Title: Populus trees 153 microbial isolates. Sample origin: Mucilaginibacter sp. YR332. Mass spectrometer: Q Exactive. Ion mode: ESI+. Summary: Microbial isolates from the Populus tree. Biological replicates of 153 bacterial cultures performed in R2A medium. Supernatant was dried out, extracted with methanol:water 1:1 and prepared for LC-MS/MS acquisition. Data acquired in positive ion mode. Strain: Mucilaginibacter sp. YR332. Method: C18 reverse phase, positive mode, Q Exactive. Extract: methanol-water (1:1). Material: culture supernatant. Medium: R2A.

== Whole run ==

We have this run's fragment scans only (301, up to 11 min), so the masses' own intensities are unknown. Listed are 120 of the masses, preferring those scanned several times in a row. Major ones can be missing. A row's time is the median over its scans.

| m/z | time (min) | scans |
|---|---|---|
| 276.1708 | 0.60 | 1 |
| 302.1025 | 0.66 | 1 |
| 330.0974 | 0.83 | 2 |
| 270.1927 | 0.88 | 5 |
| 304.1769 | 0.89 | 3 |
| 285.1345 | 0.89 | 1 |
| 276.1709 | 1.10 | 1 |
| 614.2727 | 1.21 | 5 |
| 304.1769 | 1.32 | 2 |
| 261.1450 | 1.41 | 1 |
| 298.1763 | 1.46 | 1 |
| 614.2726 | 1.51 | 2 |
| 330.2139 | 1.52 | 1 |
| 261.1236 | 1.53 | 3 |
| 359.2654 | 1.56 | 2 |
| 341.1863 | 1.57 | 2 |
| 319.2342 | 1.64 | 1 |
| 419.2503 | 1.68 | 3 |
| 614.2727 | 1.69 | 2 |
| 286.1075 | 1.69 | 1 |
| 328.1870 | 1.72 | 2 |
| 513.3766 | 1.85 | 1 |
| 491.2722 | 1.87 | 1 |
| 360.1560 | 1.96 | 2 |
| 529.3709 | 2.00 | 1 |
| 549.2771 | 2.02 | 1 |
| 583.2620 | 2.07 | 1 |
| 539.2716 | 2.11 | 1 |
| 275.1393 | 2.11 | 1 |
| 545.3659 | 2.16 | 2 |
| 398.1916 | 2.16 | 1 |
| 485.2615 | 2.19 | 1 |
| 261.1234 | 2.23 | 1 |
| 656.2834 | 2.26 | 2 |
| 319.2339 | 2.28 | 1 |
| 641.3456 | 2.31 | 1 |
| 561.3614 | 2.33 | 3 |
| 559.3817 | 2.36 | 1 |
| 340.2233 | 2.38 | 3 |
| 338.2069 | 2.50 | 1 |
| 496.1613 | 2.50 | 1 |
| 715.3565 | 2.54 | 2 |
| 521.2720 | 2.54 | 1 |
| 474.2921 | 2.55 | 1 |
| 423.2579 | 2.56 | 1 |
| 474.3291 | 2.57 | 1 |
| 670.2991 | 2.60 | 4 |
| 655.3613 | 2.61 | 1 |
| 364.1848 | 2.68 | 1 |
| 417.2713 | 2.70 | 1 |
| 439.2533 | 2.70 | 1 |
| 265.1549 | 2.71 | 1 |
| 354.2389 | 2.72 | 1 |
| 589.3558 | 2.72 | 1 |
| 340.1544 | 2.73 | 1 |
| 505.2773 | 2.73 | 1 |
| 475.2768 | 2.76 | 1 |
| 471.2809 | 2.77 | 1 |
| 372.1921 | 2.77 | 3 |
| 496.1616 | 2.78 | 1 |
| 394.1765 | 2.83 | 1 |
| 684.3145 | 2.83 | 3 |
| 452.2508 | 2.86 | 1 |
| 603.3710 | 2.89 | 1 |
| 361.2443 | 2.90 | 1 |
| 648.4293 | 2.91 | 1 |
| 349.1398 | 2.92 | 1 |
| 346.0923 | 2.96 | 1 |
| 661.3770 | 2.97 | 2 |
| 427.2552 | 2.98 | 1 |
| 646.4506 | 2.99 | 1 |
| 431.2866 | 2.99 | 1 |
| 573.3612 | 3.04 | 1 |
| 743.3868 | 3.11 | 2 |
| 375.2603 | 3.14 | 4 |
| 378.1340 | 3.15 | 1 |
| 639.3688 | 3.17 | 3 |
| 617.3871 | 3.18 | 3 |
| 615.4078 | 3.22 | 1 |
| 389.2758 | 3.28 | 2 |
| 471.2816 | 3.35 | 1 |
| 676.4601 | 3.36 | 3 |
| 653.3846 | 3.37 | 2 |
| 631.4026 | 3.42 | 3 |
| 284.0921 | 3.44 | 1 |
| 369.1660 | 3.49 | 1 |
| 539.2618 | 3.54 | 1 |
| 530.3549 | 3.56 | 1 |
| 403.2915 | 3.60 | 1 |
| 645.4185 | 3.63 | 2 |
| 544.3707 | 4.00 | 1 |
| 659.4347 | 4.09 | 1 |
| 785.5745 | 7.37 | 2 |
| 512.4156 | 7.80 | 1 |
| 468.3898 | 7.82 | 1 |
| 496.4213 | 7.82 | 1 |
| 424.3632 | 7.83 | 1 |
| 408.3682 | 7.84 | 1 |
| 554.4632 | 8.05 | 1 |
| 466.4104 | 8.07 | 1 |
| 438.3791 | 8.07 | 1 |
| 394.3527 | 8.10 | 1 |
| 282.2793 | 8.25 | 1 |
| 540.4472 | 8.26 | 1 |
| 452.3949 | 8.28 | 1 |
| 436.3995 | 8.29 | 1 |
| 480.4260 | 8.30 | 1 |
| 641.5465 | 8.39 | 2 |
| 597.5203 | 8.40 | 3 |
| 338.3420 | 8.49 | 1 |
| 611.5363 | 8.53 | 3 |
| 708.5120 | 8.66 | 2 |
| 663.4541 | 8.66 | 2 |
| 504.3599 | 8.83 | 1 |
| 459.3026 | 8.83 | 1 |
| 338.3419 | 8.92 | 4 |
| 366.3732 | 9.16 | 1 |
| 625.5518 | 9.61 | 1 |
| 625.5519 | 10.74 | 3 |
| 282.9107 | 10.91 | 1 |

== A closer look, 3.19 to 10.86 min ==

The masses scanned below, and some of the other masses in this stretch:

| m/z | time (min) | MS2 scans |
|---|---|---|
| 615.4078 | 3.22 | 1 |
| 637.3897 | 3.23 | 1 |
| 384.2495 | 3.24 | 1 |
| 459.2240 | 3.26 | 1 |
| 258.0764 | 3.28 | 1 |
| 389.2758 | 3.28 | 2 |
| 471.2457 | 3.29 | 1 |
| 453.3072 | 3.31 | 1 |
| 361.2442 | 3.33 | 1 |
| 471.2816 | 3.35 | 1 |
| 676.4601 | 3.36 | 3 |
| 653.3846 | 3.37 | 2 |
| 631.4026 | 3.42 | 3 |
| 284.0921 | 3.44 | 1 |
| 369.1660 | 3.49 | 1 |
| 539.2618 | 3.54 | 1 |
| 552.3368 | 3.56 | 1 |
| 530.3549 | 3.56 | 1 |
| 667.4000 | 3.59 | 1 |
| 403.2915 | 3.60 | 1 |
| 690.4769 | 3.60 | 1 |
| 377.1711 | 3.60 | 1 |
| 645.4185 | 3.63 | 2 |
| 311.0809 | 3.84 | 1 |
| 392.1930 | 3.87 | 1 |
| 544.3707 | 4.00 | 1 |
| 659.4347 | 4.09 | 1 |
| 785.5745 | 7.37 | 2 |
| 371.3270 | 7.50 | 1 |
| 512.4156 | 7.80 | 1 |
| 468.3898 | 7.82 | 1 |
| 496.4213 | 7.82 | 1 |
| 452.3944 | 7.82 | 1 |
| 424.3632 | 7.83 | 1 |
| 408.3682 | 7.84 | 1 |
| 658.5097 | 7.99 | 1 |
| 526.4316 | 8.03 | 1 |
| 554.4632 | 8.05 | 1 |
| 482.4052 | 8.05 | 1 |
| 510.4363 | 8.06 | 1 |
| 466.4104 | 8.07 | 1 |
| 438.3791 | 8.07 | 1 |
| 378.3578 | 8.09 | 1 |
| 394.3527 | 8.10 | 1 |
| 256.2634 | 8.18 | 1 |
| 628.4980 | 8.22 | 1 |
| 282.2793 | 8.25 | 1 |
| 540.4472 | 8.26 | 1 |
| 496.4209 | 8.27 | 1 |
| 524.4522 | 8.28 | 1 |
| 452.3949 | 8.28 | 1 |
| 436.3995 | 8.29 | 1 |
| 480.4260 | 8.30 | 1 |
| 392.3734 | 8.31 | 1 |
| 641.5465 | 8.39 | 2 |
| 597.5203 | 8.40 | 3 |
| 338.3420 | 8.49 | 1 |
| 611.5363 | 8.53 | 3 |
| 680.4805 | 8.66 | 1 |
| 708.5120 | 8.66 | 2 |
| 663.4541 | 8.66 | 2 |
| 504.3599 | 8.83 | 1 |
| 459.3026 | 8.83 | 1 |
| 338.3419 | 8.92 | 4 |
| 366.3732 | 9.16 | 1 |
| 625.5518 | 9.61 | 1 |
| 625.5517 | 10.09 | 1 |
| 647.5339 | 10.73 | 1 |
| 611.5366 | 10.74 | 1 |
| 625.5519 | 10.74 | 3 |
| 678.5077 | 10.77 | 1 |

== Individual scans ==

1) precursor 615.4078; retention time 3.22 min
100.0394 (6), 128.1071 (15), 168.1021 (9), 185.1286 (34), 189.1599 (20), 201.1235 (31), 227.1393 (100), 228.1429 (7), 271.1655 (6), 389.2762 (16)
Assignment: Fragments with one fitting formula: 128.1071 C7H14NO+, 100.0394 C4H6NO2+.

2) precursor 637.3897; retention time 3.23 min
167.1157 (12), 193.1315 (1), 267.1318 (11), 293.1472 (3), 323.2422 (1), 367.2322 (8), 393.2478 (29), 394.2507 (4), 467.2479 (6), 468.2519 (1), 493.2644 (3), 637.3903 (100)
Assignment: Tentatively legonoxamine A, NCCCCCN(O)C(=O)CCC(=O)NCCCCCN(O)C(=O)CCC(=O)NCCCCCN(O)C(=O)Cc1ccccc1 or a related isomer (C31H52N6O8, [M+H]+). A better scan would help confirm this. (p = 0.51).
Annotated peaks:
323.2422 C16H35O6+
367.2322 C17H35O8+
393.2478 C19H37O8+
493.2644 C24H37N4O7+
637.3903 C31H53N6O8+ precursor
Candidates for C31H52N6O8 [M+H]+, with the chance of each:
legonoxamine A, NCCCCCN(O)C(=O)CCC(=O)NCCCCCN(O)C(=O)CCC(=O)NCCCCCN(O)C(=O)Cc1ccccc1 (0.30)
something else (0.70)

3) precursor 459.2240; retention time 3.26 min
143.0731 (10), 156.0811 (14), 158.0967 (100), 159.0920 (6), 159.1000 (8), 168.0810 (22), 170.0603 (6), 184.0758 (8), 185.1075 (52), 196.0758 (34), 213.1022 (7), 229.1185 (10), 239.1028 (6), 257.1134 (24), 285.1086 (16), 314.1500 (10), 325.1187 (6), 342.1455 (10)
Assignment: Ion C23H31N4O6+, likely [M+H]+ of C23H30N4O6; structure open. (p = 0.99).
Annotated peaks:
156.0811 C11H10N+
158.0967 C11H12N+
159.0920 C10H11N2+
168.0810 C12H10N+
170.0603 C11H8NO+
184.0758 C12H10NO+
185.1075 C12H13N2+
196.0758 C13H10NO+
213.1022 C13H13N2O+
229.1185 C10H17N2O4+
239.1028 C11H15N2O4+
257.1134 C11H17N2O5+
285.1086 C12H17N2O6+
314.1500 C17H20N3O3+
325.1187 C18H17N2O4+
342.1455 C18H20N3O4+

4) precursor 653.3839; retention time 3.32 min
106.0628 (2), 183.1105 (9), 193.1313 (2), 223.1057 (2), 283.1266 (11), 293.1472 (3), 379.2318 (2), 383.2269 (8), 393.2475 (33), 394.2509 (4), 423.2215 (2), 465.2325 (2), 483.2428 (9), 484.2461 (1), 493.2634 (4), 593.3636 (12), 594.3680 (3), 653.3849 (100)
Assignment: Tentatively CCCC(=O)NCCCCCN(O)C(=O)CCC(=O)NCCCCCN(O)C(=O)CCC(=O)NCCCCCN(O)C(C)=O or a related isomer (C29H54N6O9, [M+Na]+). (p = 0.52).
Annotated peaks:
106.0628 C5H9NNa+
183.1105 C7H16N2NaO2+
193.1313 C9H18N2NaO+
223.1057 C9H16N2NaO3+
283.1266 C11H20N2NaO5+
293.1472 C13H22N2NaO4+
483.2428 C20H36N4NaO8+
593.3636 C27H50N6NaO7+ (C2H4O2 lost)
653.3849 C29H54N6NaO9+ precursor

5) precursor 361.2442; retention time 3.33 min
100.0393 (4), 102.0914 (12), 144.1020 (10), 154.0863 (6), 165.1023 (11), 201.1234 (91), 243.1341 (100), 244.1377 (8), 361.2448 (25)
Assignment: Tentatively CC(=O)N(O)CCCCCNC(=O)CCC(=O)N(O)CCCCCN or a related isomer (C16H32N4O5, [M+H]+). (p = 0.53). Likely class: Fatty Acyls.
Annotated peaks:
100.0393 C4H6NO2+
102.0914 C5H12NO+
144.1020 C7H14NO2+
154.0863 C8H12NO2+
165.1023 C9H13N2O+
201.1234 C9H17N2O3+
243.1341 C11H19N2O4+
361.2448 C16H33N4O5+ precursor
Candidates for C16H32N4O5 [M+H]+, with the chance of each:
CC(=O)N(O)CCCCCNC(=O)CCC(=O)N(O)CCCCCN (0.44)
something else (0.56)

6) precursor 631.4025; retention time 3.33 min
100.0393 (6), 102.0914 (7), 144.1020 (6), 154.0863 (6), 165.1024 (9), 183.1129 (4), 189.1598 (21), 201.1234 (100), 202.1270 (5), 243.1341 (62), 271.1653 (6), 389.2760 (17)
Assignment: Appears at about the same time as scan 4, and the two masses fit one molecule, C29H54N6O9, as [M+Na]+ there and [M+H]+ here. Tentatively CCCC(=O)NCCCCCN(O)C(=O)CCC(=O)NCCCCCN(O)C(=O)CCC(=O)NCCCCCN(O)C(C)=O or a related isomer (C29H54N6O9, [M+H]+). (p = 0.53). Likely class: Fatty Acyls.
Annotated peaks:
100.0393 C4H6NO2+
102.0914 C5H12NO+
144.1020 C7H14NO2+
154.0863 C8H12NO2+
165.1024 C9H13N2O+
183.1129 C9H15N2O2+
189.1598 C9H21N2O2+
201.1234 C9H17N2O3+
243.1341 C11H19N2O4+
271.1653 C13H23N2O4+
389.2760 C18H37N4O5+

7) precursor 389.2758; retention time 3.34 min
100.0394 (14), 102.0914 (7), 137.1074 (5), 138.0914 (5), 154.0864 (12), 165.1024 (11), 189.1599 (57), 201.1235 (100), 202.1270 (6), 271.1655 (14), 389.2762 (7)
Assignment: Tentatively CCCC(=O)N(O)CCCCCNC(=O)CCC(=O)N(O)CCCCCN or a related isomer (C18H36N4O5, [M+H]+). (p = 0.52).
Annotated peaks:
100.0394 C4H6NO2+
102.0914 C5H12NO+
137.1074 C8H13N2+
138.0914 C8H12NO+
154.0864 C8H12NO2+
165.1024 C9H13N2O+
189.1599 C9H21N2O2+
201.1235 C9H17N2O3+
271.1655 C13H23N2O4+
389.2762 C18H37N4O5+ precursor
Candidates for C18H36N4O5 [M+H]+, with the chance of each:
CCCC(=O)N(O)CCCCCNC(=O)CCC(=O)N(O)CCCCCN (0.47)
something else (0.53)

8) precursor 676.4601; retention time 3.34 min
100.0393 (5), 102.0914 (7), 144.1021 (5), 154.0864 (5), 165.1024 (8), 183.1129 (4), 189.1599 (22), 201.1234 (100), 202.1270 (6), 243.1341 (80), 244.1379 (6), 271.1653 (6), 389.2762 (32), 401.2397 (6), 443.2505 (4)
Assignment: Ion C31H62N7O9+, likely [M+NH4]+ of C31H58N6O9; structure open. (p = 0.80).
Annotated peaks:
100.0393 C4H6NO2+
102.0914 C5H12NO+
144.1021 C7H14NO2+
154.0864 C8H12NO2+
165.1024 C9H13N2O+
183.1129 C9H15N2O2+
189.1599 C9H21N2O2+
201.1234 C9H17N2O3+
243.1341 C11H19N2O4+
271.1653 C13H23N2O4+
389.2762 C18H37N4O5+
401.2397 C18H33N4O6+
443.2505 C20H35N4O7+
Candidates for C31H58N6O9 [M+NH4]+, with the chance of each:
CCCC(=O)N(O)CCCCCNC(=O)CCC(=O)N(O)CCCCCNC(=O)CCC(=O)N(O)CCCCCNC(=O)C(C)C (in silico) (0.15)
CCCCCC(=O)NCCCCCN(O)C(=O)CCC(=O)NCCCCCN(O)C(=O)CCC(=O)NCCCCCN(O)C(C)=O (0.04)
CCCC(=O)NCCCCCN(O)C(=O)CCC(=O)NCCCCCN(O)C(=O)CCC(=O)NCCCCCN(O)C(=O)CCC (in silico) (0.04)
something else (0.77)

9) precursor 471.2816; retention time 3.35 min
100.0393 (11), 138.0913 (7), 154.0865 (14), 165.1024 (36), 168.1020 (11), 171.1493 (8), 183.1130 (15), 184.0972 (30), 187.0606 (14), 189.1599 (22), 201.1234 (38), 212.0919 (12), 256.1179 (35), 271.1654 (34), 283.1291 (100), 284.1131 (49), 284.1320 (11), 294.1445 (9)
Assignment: Best ion formula, uncertain: C22H39N4O7+. (p = 0.79).
Annotated peaks:
100.0393 C4H6NO2+
138.0913 C8H12NO+
154.0865 C8H12NO2+
165.1024 C9H13N2O+
168.1020 C9H14NO2+
171.1493 C9H19N2O+
183.1130 C9H15N2O2+
184.0972 C9H14NO3+
187.0606 C8H11O5+
189.1599 C9H21N2O2+
201.1234 C9H17N2O3+
212.0919 C10H14NO4+
256.1179 C12H18NO5+
271.1654 C13H23N2O4+
283.1291 C13H19N2O5+
284.1131 C13H18NO6+
294.1445 C14H20N3O4+

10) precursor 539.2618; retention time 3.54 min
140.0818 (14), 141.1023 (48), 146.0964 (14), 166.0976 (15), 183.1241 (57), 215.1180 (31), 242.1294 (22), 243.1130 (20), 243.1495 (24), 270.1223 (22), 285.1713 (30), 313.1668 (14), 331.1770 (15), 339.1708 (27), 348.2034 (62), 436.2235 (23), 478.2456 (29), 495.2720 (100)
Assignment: Ion C27H35N6O6+, likely [M+H]+ of C27H34N6O6; structure open. (p = 0.93).
Annotated peaks:
140.0818 C6H10N3O+
141.1023 C7H13N2O+
146.0964 C10H12N+
166.0976 C8H12N3O+
183.1241 C8H15N4O+
215.1180 C13H15N2O+
242.1294 C14H16N3O+
243.1130 C14H15N2O2+
243.1495 C15H19N2O+
285.1713 C16H21N4O+
313.1668 C17H21N4O2+
331.1770 C17H23N4O3+
339.1708 C20H23N2O3+
348.2034 C17H26N5O3+
436.2235 C25H30N3O4+
478.2456 C26H32N5O4+ (CH3NO2 lost)
495.2720 C26H35N6O4+ (CO2 lost)

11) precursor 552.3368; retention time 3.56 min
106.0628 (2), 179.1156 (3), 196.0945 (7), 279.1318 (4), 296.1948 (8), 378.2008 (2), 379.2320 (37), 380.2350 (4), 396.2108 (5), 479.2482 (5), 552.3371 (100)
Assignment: Ion C25H47N5NaO7+, likely [M+Na]+ of C25H47N5O7; structure open. (p = 0.81).
Annotated peaks:
106.0628 C5H9NNa+
179.1156 C8H16N2NaO+
196.0945 C8H15NNaO3+
279.1318 C12H20N2NaO4+
296.1948 C13H27N3NaO3+
378.2008 C17H29N3NaO5+
379.2320 C17H32N4NaO4+
396.2108 C17H31N3NaO6+
479.2482 C21H36N4NaO7+ (C4H11N lost)
552.3371 C25H47N5NaO7+ precursor

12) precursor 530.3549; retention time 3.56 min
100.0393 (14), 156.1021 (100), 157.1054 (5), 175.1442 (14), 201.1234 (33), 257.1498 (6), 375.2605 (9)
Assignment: Appears at about the same time as scan 11, and the two masses fit one molecule, C25H47N5O7, as [M+Na]+ there and [M+H]+ here. So this ion is probably C25H48N5O7+.
Annotated peaks:
100.0393 C4H6NO2+
156.1021 C8H14NO2+
175.1442 C8H19N2O2+
201.1234 C9H17N2O3+
257.1498 C12H21N2O4+
375.2605 C17H35N4O5+

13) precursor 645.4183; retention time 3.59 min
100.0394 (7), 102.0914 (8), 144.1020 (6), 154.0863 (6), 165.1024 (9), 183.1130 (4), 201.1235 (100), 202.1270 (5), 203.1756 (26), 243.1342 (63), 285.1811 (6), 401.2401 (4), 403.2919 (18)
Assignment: Tentatively CC(=O)N(O)CCCCCNC(=O)CCC(=O)N(O)CCCCCNC(=O)CCC(=O)N(O)CCCCCNC(=O)CC(C)C or a related isomer (C30H56N6O9, [M+H]+). (p = 0.51).
Annotated peaks:
100.0394 C4H6NO2+
102.0914 C5H12NO+
144.1020 C7H14NO2+
154.0863 C8H12NO2+
165.1024 C9H13N2O+
183.1130 C9H15N2O2+
201.1235 C9H17N2O3+
203.1756 C10H23N2O2+
243.1342 C11H19N2O4+
285.1811 C14H25N2O4+
401.2401 C18H33N4O6+
403.2919 C19H39N4O5+
Candidates for C30H56N6O9 [M+H]+, with the chance of each:
CC(=O)N(O)CCCCCNC(=O)CCC(=O)N(O)CCCCCNC(=O)CCC(=O)N(O)CCCCCNC(=O)CC(C)C (0.14)
CCCCC(=O)NCCCCCN(O)C(=O)CCC(=O)NCCCCCN(O)C(=O)CCC(=O)NCCCCCN(O)C(C)=O (0.10)
something else (0.76)

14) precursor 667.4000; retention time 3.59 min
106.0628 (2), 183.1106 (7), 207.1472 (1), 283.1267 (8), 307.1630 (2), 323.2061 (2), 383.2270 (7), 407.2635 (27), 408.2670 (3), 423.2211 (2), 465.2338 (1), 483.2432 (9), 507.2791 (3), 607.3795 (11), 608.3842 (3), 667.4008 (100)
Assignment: Elutes with scan 13, and together they fit one molecule, C30H56N6O9, as [M+H]+ there and [M+Na]+ here. That would make the ion C30H56N6NaO9+.
Annotated peaks:
106.0628 C5H9NNa+
183.1106 C7H16N2NaO2+
207.1472 C10H20N2NaO+
283.1267 C11H20N2NaO5+
307.1630 C14H24N2NaO4+
483.2432 C20H36N4NaO8+
607.3795 C28H52N6NaO7+ (C2H4O2 lost)
667.4008 C30H56N6NaO9+ precursor
Candidates for C30H56N6O9 [M+Na]+, with the chance of each:
CC(=O)N(O)CCCCCNC(=O)CCC(=O)N(O)CCCCCNC(=O)CCC(=O)N(O)CCCCCNC(=O)CC(C)C (0.43)
CCCCC(=O)NCCCCCN(O)C(=O)CCC(=O)NCCCCCN(O)C(=O)CCC(=O)NCCCCCN(O)C(C)=O (0.22)
something else (0.35)

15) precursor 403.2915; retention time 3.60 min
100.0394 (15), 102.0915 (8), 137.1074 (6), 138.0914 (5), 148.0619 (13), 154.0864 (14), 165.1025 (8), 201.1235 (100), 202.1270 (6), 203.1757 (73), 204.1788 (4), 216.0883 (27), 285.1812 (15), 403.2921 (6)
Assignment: Fragments with one fitting formula: 165.1025 C9H13N2O+, 154.0864 C8H12NO2+, 148.0619 C6H6N5+, 137.1074 C8H13N2+, 102.0915 C5H12NO+, 100.0394 C4H6NO2+.

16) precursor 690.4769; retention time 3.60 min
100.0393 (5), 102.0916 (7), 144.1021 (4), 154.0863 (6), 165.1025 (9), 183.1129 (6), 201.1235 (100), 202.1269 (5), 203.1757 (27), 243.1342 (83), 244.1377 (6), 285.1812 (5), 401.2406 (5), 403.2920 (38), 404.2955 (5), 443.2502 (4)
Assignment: Best ion formula, uncertain: C32H64N7O9+. (p = 0.70).
Annotated peaks:
100.0393 C4H6NO2+
102.0916 C5H12NO+
144.1021 C7H14NO2+
154.0863 C8H12NO2+
165.1025 C9H13N2O+
183.1129 C9H15N2O2+
201.1235 C9H17N2O3+
203.1757 C10H23N2O2+
243.1342 C11H19N2O4+
285.1812 C14H25N2O4+
401.2406 C18H33N4O6+
403.2920 C19H39N4O5+
443.2502 C20H35N4O7+

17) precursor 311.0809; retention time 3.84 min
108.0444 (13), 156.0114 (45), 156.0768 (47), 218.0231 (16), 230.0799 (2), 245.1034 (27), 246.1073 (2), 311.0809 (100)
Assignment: C12H14N4O4S, seen as [M+H]+. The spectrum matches Sulfadimethoxine, COc1cc(NS(=O)(=O)c2ccc(N)cc2)nc(OC)n1 (MSI level 2). A positional isomer or stereoisomer could give the same spectrum.
Annotated peaks:
108.0444 C6H6NO+
156.0114 C6H6NO2S+ (*S(=O)(=O)c1ccc(N)cc1)
156.0768 C6H10N3O2+ (*Nc1cc(OC)nc(OC)n1)
218.0231 C6H8N3O4S+ (*S(=O)(=O)Nc1cc(OC)nc(OC)n1)
245.1034 C12H13N4O2+ (H2O2S lost)
311.0809 C12H15N4O4S+ precursor

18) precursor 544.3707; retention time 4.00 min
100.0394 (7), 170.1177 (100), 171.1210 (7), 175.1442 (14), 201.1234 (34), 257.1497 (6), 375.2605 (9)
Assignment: Fragments with one fitting formula: 170.1177 C9H16NO2+, 100.0394 C4H6NO2+.

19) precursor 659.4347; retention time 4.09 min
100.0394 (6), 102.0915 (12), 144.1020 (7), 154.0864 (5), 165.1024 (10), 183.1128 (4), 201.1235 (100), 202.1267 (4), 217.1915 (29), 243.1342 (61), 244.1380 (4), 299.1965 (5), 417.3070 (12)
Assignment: Tentatively CCCCCC(=O)NCCCCCN(O)C(=O)CCC(=O)NCCCCCN(O)C(=O)CCC(=O)NCCCCCN(O)C(C)=O or a related isomer (C31H58N6O9, [M+H]+). (p = 0.52).
Annotated peaks:
100.0394 C4H6NO2+
102.0915 C5H12NO+
144.1020 C7H14NO2+
154.0864 C8H12NO2+
165.1024 C9H13N2O+
183.1128 C9H15N2O2+
201.1235 C9H17N2O3+
217.1915 C11H25N2O2+
243.1342 C11H19N2O4+
299.1965 C15H27N2O4+
417.3070 C20H41N4O5+
Candidates for C31H58N6O9 [M+H]+, with the chance of each:
CCCCCC(=O)NCCCCCN(O)C(=O)CCC(=O)NCCCCCN(O)C(=O)CCC(=O)NCCCCCN(O)C(C)=O (0.36)
something else (0.64)

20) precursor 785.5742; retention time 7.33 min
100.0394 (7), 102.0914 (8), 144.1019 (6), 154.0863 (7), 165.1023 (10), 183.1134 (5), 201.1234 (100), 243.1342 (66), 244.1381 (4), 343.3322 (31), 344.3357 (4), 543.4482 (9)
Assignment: Ion C40H77N6O9+, likely [M+H]+ of C40H76N6O9; structure open. (p = 0.80).
Annotated peaks:
100.0394 C4H6NO2+
102.0914 C5H12NO+
144.1019 C7H14NO2+
154.0863 C8H12NO2+
165.1023 C9H13N2O+
183.1134 C9H15N2O2+
201.1234 C9H17N2O3+
243.1342 C11H19N2O4+
343.3322 C20H43N2O2+
543.4482 C29H59N4O5+

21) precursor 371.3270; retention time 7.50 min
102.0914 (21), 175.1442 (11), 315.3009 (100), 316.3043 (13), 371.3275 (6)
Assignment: Best ion formula, uncertain: C21H43N2O3+. (p = 0.88).
Annotated peaks:
102.0914 C5H12NO+
175.1442 C8H19N2O2+
315.3009 C18H39N2O2+ (C3H4O lost)
371.3275 C21H43N2O3+ precursor

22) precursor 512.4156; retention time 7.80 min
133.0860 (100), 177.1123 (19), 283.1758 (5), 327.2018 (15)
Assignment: Ion C26H58NO8+, likely [M+NH4]+ of C26H54O8; structure open. (p = 0.96).
Annotated peaks:
133.0860 C6H13O3+
177.1123 C8H17O4+
283.1758 C12H27O7+
327.2018 C14H31O8+
Candidates for C26H54O8 [M+NH4]+, with the chance of each:
Dodecylheptaglycol, CCCCCCCCCCCCOCCOCCOCCOCCOCCOCCOCCO (0.38)
CCCCCCCCCCC(C)OCCOCCOCCOCCOCCOCCOCCO (in silico) (0.04)
CCCCCCCC(CCCC)OCCOCCOCCOCCOCCOCCOCCO (0.04)
something else (0.54)

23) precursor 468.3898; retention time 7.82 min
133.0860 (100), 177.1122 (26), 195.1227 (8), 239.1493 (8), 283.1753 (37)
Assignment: Ion C24H54NO7+, likely [M+NH4]+ of C24H50O7; structure open. (p = 0.96).
Annotated peaks:
195.1227 C8H19O5+
239.1493 C10H23O6+
283.1753 C12H27O7+

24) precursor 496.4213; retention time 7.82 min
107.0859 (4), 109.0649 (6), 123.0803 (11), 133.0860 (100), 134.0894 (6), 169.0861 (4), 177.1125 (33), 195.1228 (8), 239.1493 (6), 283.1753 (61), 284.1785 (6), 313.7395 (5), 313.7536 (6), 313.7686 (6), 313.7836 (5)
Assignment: Ion C26H58NO7+, likely [M+NH4]+ of C26H54O7; structure open. (p = 0.91).
Annotated peaks:
107.0859 C8H11+
109.0649 C7H9O+
123.0803 C8H11O+
169.0861 C9H13O3+
195.1228 C8H19O5+
239.1493 C10H23O6+
283.1753 C12H27O7+
Candidates for C26H54O7 [M+NH4]+, with the chance of each:
3,6,9,12,15,18-Hexaoxadotriacontan-1-ol, CCCCCCCCCCCCCCOCCOCCOCCOCCOCCOCCO (0.43)
CCCCCCCCCCCCC(C)OCCOCCOCCOCCOCCOCCO (in silico) (0.07)
something else (0.50)

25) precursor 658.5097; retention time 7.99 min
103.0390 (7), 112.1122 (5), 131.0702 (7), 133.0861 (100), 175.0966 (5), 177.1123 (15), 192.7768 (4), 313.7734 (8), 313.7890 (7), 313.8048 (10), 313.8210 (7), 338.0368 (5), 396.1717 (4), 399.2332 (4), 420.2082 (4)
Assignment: Ion C33H72NO11+, likely [M+NH4]+ of C33H68O11; structure open. (p = 0.90).
Annotated peaks:
103.0390 C4H7O3+
131.0702 C6H11O3+
133.0861 C6H13O3+
175.0966 C8H15O4+
177.1123 C8H17O4+
Candidates for C33H68O11 [M+NH4]+, with the chance of each:
CC(C)CCCCCCCCCCOCCOCCOCCOCCOCCOCCOCCOCCOCCOCCO (0.24)
C13-Alcohol-10-ethoxylate, CCCCCCCCCCCCCOCCOCCOCCOCCOCCOCCOCCOCCOCCOCCO (0.20)
something else (0.56)

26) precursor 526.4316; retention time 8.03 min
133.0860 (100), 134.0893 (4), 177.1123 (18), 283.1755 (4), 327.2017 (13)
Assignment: Ion C27H60NO8+, likely [M+NH4]+ of C27H56O8; structure open. (p = 0.98).
Annotated peaks:
283.1755 C12H27O7+
327.2017 C14H31O8+
Candidates for C27H56O8 [M+NH4]+, with the chance of each:
CCCCCCCCCCCCCOCCOCCOCCOCCOCCOCCOCCO (0.17)
CCCCCCCCCCCC(C)OCCOCCOCCOCCOCCOCCOCCO (in silico) (0.09)
something else (0.74)

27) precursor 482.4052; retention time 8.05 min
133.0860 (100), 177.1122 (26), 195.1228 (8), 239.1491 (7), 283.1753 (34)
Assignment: Ion C25H56NO7+, likely [M+NH4]+ of C25H52O7; structure open. (p = 0.90).
Annotated peaks:
195.1228 C8H19O5+
239.1491 C10H23O6+
283.1753 C12H27O7+
Candidates for C25H52O7 [M+NH4]+, with the chance of each:
CCCCCCCCCCCCCOCCOCCOCCOCCOCCOCCO (0.24)
CCCCCCCCCCCC(C)OCCOCCOCCOCCOCCOCCO (in silico) (0.08)
something else (0.68)

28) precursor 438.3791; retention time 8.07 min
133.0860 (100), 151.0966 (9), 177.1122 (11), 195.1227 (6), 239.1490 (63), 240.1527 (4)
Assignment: Ion C23H52NO6+, likely [M+NH4]+ of C23H48O6; structure open. (p = 0.92).
Annotated peaks:
151.0966 C6H15O4+
195.1227 C8H19O5+
239.1490 C10H23O6+
Candidates for C23H48O6 [M+NH4]+, with the chance of each:
2-[2-[2-[2-(2-tridecoxyethoxy)ethoxy]ethoxy]ethoxy]ethanol, CCCCCCCCCCCCCOCCOCCOCCOCCOCCO (0.13)
CCCCCCCCCCCC(C)OCCOCCOCCOCCOCCO (in silico) (0.12)
something else (0.75)

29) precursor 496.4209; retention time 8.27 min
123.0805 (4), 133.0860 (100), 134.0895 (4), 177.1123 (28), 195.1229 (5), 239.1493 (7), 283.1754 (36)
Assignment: Ion C26H58NO7+, likely [M+NH4]+ of C26H54O7; structure open. (p = 0.95).
Annotated peaks:
123.0805 C8H11O+
195.1229 C8H19O5+
239.1493 C10H23O6+
283.1754 C12H27O7+
Candidates for C26H54O7 [M+NH4]+, with the chance of each:
3,6,9,12,15,18-Hexaoxadotriacontan-1-ol, CCCCCCCCCCCCCCOCCOCCOCCOCCOCCOCCO (0.43)
CCCCCCCCCCCCC(C)OCCOCCOCCOCCOCCOCCO (in silico) (0.07)
something else (0.50)

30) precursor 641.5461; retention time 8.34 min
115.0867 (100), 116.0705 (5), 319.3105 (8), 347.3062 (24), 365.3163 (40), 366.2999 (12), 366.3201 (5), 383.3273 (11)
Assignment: Ion C37H73N2O6+, likely [M+H]+ of C37H72N2O6; structure open. (p = 0.89).
Annotated peaks:
115.0867 C5H11N2O+
116.0705 C5H10NO2+
319.3105 C21H39N2+
347.3062 C22H39N2O+
365.3163 C22H41N2O2+
366.2999 C22H40NO3+
383.3273 C22H43N2O3+
Candidates for C37H72N2O6 [M+H]+, with the chance of each:
CC(C)CCCCCCCCCCCC(CC(=O)NC(CCCN)C(=O)O)OC(=O)CC(O)CCCCCCCCCC(C)C (in silico) (0.12)
CC(C)CCCCCCCCCCCC(O)CC(=O)NC(CCCN)C(=O)OC(CCCCCCCCCC(C)C)CC(=O)O (in silico) (0.04)
something else (0.84)

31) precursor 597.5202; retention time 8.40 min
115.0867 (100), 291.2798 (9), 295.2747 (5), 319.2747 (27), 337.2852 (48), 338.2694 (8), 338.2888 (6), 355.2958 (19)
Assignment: Ion C35H69N2O5+, likely [M+H]+ of C35H68N2O5; structure open. (p = 0.99).
Annotated peaks:
115.0867 C5H11N2O+
291.2798 C19H35N2+
295.2747 C18H35N2O+
319.2747 C20H35N2O+
337.2852 C20H37N2O2+
338.2694 C20H36NO3+
355.2958 C20H39N2O3+
Candidates for C35H68N2O5 [M+H]+, with the chance of each:
CCCCCCCCCCCCC(CC(=O)NC(CCCN)C(=O)O)OC(=O)CCCCCCCCCCCC(C)C (in silico) (0.07)
CC(C)CCCCCCCCCCCC(=O)OC(CCCCCCCCCC(C)C)CC(=O)NC(CCCN)C(=O)O (in silico) (0.05)
something else (0.88)

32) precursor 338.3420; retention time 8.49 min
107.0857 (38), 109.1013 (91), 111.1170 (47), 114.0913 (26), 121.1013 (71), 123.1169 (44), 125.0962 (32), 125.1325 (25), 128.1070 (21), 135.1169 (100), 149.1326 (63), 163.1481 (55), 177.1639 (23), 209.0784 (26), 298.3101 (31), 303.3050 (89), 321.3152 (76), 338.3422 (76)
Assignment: [M+H]+ of C22H43NO. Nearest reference: FA 22:1 amide; the fit is partial.
Annotated peaks:
107.0857 C8H11+
109.1013 C8H13+
111.1170 C8H15+
114.0913 C6H12NO+
121.1013 C9H13+
123.1169 C9H15+
125.0962 C8H13O+
128.1070 C7H14NO+
135.1169 C10H15+
149.1326 C11H17+
163.1481 C12H19+
177.1639 C13H21+
303.3050 C22H39+ (H2O + NH3 lost)
321.3152 C22H41O+ (NH3 lost)
338.3422 C22H44NO+ precursor

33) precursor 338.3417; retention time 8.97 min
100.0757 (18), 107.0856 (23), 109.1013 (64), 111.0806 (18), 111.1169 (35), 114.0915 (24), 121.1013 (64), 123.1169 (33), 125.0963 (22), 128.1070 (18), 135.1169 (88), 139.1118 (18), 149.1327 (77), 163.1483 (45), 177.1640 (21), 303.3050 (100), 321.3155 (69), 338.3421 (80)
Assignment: Tentative: FA 22:1 amide (C22H43NO, [M+H]+).
Annotated peaks:
109.1013 C8H13+
111.1169 C8H15+
114.0915 C6H12NO+
121.1013 C9H13+
123.1169 C9H15+
128.1070 C7H14NO+
135.1169 C10H15+
139.1118 C9H15O+
149.1327 C11H17+
163.1483 C12H19+
177.1640 C13H21+
303.3050 C22H39+ (H2O + NH3 lost)
321.3155 C22H41O+ (NH3 lost)
338.3421 C22H44NO+ precursor

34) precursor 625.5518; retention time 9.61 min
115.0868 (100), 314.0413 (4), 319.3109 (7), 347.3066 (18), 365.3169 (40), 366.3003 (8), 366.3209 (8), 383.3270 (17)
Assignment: Ion C37H73N2O5+, likely [M+H]+ of C37H72N2O5; structure open. (p = 0.95). Likely class: Carboxylic acids and derivatives.
Annotated peaks:
115.0868 C5H11N2O+
319.3109 C21H39N2+
365.3169 C22H41N2O2+
366.3003 C22H40NO3+
383.3270 C22H43N2O3+
Candidates for C37H72N2O5 [M+H]+, with the chance of each:
Ornithine-containing lipid, CC(C)CCCCCCCCCCCC(=O)OC(CCCCCCCCCCCC(C)C)CC(=O)NC(CCCN)C(=O)O (0.19)
CCCCCCCCCCCCCCC(CC(=O)NC(CCCN)C(=O)O)OC(=O)CCCCCCCCCCCC(C)C (in silico) (0.05)
something else (0.76)

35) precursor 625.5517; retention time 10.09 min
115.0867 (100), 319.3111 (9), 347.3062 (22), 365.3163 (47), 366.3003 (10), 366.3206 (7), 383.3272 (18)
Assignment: Ion C37H73N2O5+, likely [M+H]+ of C37H72N2O5; structure open. (p = 0.96). Likely class: Carboxylic acids and derivatives.
Annotated peaks:
115.0867 C5H11N2O+
319.3111 C21H39N2+
365.3163 C22H41N2O2+
366.3003 C22H40NO3+
383.3272 C22H43N2O3+
Candidates for C37H72N2O5 [M+H]+, with the chance of each:
Ornithine-containing lipid, CC(C)CCCCCCCCCCCC(=O)OC(CCCCCCCCCCCC(C)C)CC(=O)NC(CCCN)C(=O)O (0.19)
CCCCCCCCCCCCCCC(CC(=O)NC(CCCN)C(=O)O)OC(=O)CCCCCCCCCCCC(C)C (in silico) (0.05)
something else (0.76)

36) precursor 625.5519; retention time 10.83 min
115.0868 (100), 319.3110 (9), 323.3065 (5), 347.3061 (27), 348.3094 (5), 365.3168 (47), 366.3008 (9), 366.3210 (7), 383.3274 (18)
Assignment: Ion C37H73N2O5+, likely [M+H]+ of C37H72N2O5; structure open. (p = 1.00). Likely class: Carboxylic acids and derivatives.
Annotated peaks:
115.0868 C5H11N2O+
319.3110 C21H39N2+
323.3065 C20H39N2O+
365.3168 C22H41N2O2+
366.3008 C22H40NO3+
383.3274 C22H43N2O3+
Candidates for C37H72N2O5 [M+H]+, with the chance of each:
Ornithine-containing lipid, CC(C)CCCCCCCCCCCC(=O)OC(CCCCCCCCCCCC(C)C)CC(=O)NC(CCCN)C(=O)O (0.13)
something else (0.87)

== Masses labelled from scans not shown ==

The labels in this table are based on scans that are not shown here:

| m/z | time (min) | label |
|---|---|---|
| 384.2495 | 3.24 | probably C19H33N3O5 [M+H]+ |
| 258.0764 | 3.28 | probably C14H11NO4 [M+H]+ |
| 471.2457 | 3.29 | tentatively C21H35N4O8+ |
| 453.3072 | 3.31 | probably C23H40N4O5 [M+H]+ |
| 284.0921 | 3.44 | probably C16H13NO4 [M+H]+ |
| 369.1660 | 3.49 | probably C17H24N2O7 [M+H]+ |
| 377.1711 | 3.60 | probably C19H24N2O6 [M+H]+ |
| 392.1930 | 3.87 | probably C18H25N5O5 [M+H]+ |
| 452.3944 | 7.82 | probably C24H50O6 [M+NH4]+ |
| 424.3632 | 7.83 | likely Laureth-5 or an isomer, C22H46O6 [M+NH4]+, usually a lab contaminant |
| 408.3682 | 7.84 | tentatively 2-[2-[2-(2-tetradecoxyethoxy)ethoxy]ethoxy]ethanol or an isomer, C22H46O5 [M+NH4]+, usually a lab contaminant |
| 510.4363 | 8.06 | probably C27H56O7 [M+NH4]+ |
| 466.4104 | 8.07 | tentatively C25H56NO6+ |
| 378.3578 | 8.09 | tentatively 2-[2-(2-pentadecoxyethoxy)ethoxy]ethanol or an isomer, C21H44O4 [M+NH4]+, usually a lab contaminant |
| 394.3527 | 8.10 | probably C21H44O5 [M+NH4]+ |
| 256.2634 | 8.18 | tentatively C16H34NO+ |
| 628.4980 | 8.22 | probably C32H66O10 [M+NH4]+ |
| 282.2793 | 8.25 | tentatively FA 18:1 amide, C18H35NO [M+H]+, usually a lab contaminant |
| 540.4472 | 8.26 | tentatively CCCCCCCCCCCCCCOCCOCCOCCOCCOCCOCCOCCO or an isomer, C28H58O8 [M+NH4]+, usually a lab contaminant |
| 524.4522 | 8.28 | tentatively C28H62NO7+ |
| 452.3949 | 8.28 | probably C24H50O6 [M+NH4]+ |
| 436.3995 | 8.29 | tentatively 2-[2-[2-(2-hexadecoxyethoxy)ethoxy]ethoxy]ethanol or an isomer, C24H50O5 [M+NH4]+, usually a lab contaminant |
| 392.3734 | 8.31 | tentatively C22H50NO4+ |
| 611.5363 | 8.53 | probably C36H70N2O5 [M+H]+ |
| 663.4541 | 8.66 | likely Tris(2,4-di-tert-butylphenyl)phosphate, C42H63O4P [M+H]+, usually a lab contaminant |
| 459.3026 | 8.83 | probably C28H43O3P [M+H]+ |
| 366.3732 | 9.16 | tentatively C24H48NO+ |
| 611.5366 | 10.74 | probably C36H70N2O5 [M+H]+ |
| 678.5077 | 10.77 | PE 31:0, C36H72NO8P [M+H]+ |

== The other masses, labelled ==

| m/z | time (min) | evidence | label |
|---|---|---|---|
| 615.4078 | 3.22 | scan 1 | unknown |
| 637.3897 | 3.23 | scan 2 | tentatively legonoxamine A or an isomer, C31H52N6O8 [M+H]+ |
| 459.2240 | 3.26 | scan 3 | probably C23H30N4O6 [M+H]+ |
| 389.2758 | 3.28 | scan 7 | tentatively CCCC(=O)N(O)CCCCCNC(=O)CCC(=O)N(O)CCCCCN or an isomer, C18H36N4O5 [M+H]+ |
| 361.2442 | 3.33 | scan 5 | tentatively CC(=O)N(O)CCCCCNC(=O)CCC(=O)N(O)CCCCCN or an isomer, C16H32N4O5 [M+H]+ |
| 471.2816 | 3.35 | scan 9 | tentatively C22H39N4O7+ |
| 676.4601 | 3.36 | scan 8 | probably C31H58N6O9 [M+NH4]+ |
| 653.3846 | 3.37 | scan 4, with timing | probably [M+Na]+ of the molecule that gives 631.4026 (C29H54N6O9) |
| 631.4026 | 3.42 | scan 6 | tentatively CCCC(=O)NCCCCCN(O)C(=O)CCC(=O)NCCCCCN(O)C(=O)CCC(=O)NCCCCCN(O)C(C)=O or an isomer, C29H54N6O9 [M+H]+ |
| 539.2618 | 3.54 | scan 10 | probably C27H34N6O6 [M+H]+ |
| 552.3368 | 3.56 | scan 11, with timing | probably [M+Na]+ of the molecule that gives 530.3549 (C25H47N5O7) |
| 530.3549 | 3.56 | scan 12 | probably C25H47N5O7 [M+H]+ |
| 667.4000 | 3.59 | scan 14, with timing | probably [M+Na]+ of the molecule that gives 645.4185 (C30H56N6O9) |
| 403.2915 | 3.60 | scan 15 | unknown |
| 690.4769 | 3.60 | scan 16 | tentatively C32H64N7O9+ |
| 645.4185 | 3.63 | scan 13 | tentatively CC(=O)N(O)CCCCCNC(=O)CCC(=O)N(O)CCCCCNC(=O)CCC(=O)N(O)CCCCCNC(=O)CC(C)C or an isomer, C30H56N6O9 [M+H]+ |
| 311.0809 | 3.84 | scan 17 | putatively Sulfadimethoxine, C12H14N4O4S [M+H]+, often an added standard |
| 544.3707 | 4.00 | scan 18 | unknown |
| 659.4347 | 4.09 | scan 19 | tentatively CCCCCC(=O)NCCCCCN(O)C(=O)CCC(=O)NCCCCCN(O)C(=O)CCC(=O)NCCCCCN(O)C(C)=O or an isomer, C31H58N6O9 [M+H]+ |
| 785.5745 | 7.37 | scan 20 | probably C40H76N6O9 [M+H]+ |
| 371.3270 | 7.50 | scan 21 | tentatively C21H43N2O3+ |
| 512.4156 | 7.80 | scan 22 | probably C26H54O8 [M+NH4]+ |
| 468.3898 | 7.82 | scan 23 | probably C24H50O7 [M+NH4]+ |
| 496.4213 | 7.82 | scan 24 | probably C26H54O7 [M+NH4]+ |
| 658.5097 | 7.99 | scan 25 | probably C33H68O11 [M+NH4]+ |
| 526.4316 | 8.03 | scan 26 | probably C27H56O8 [M+NH4]+ |
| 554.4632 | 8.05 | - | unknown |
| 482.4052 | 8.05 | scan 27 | probably C25H52O7 [M+NH4]+ |
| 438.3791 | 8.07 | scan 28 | probably C23H48O6 [M+NH4]+ |
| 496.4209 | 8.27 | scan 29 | probably C26H54O7 [M+NH4]+ |
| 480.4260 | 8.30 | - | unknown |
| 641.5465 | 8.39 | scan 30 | probably C37H72N2O6 [M+H]+ |
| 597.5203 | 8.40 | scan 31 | probably C35H68N2O5 [M+H]+ |
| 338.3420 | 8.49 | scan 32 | tentatively FA 22:1 amide or an isomer, C22H43NO [M+H]+, usually a lab contaminant |
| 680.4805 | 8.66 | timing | probably [M+NH4]+ of the molecule that gives 663.4541 (likely Tris(2,4-di-tert-butylphenyl)phosphate), usually a lab contaminant |
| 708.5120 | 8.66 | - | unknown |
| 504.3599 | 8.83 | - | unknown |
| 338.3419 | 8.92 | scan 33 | tentatively FA 22:1 amide or an isomer, C22H43NO [M+H]+, usually a lab contaminant |
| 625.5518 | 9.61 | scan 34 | probably C37H72N2O5 [M+H]+ |
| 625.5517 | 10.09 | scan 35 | probably C37H72N2O5 [M+H]+ |
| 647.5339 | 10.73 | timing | probably [M+Na]+ of the molecule that gives 625.5519 (C37H72N2O5) |
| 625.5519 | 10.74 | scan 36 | probably C37H72N2O5 [M+H]+ |

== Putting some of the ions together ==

- At 3.42 min, 2 masses probably come from one molecule, tentatively CCCC(=O)NCCCCCN(O)C(=O)CCC(=O)NCCCCCN(O)C(=O)CCC(=O)NCCCCCN(O)C(C)=O or an isomer (C29H54N6O9): 631.4026 [M+H]+ and 653.3846 [M+Na]+.
- At 3.56 min, 2 masses probably come from one molecule, C25H47N5O7: 530.3549 [M+H]+ and 552.3368 [M+Na]+.
- At 3.63 min, 2 masses probably come from one molecule, tentatively CC(=O)N(O)CCCCCNC(=O)CCC(=O)N(O)CCCCCNC(=O)CCC(=O)N(O)CCCCCNC(=O)CC(C)C or an isomer (C30H56N6O9): 645.4185 [M+H]+ and 667.4000 [M+Na]+.
- At 8.66 min, 2 masses probably come from one molecule, likely Tris(2,4-di-tert-butylphenyl)phosphate (C42H63O4P), usually a lab contaminant: 663.4541 [M+H]+ and 680.4805 [M+NH4]+.
- At 10.74 min, 2 masses probably come from one molecule, C37H72N2O5: 625.5519 [M+H]+ and 647.5339 [M+Na]+.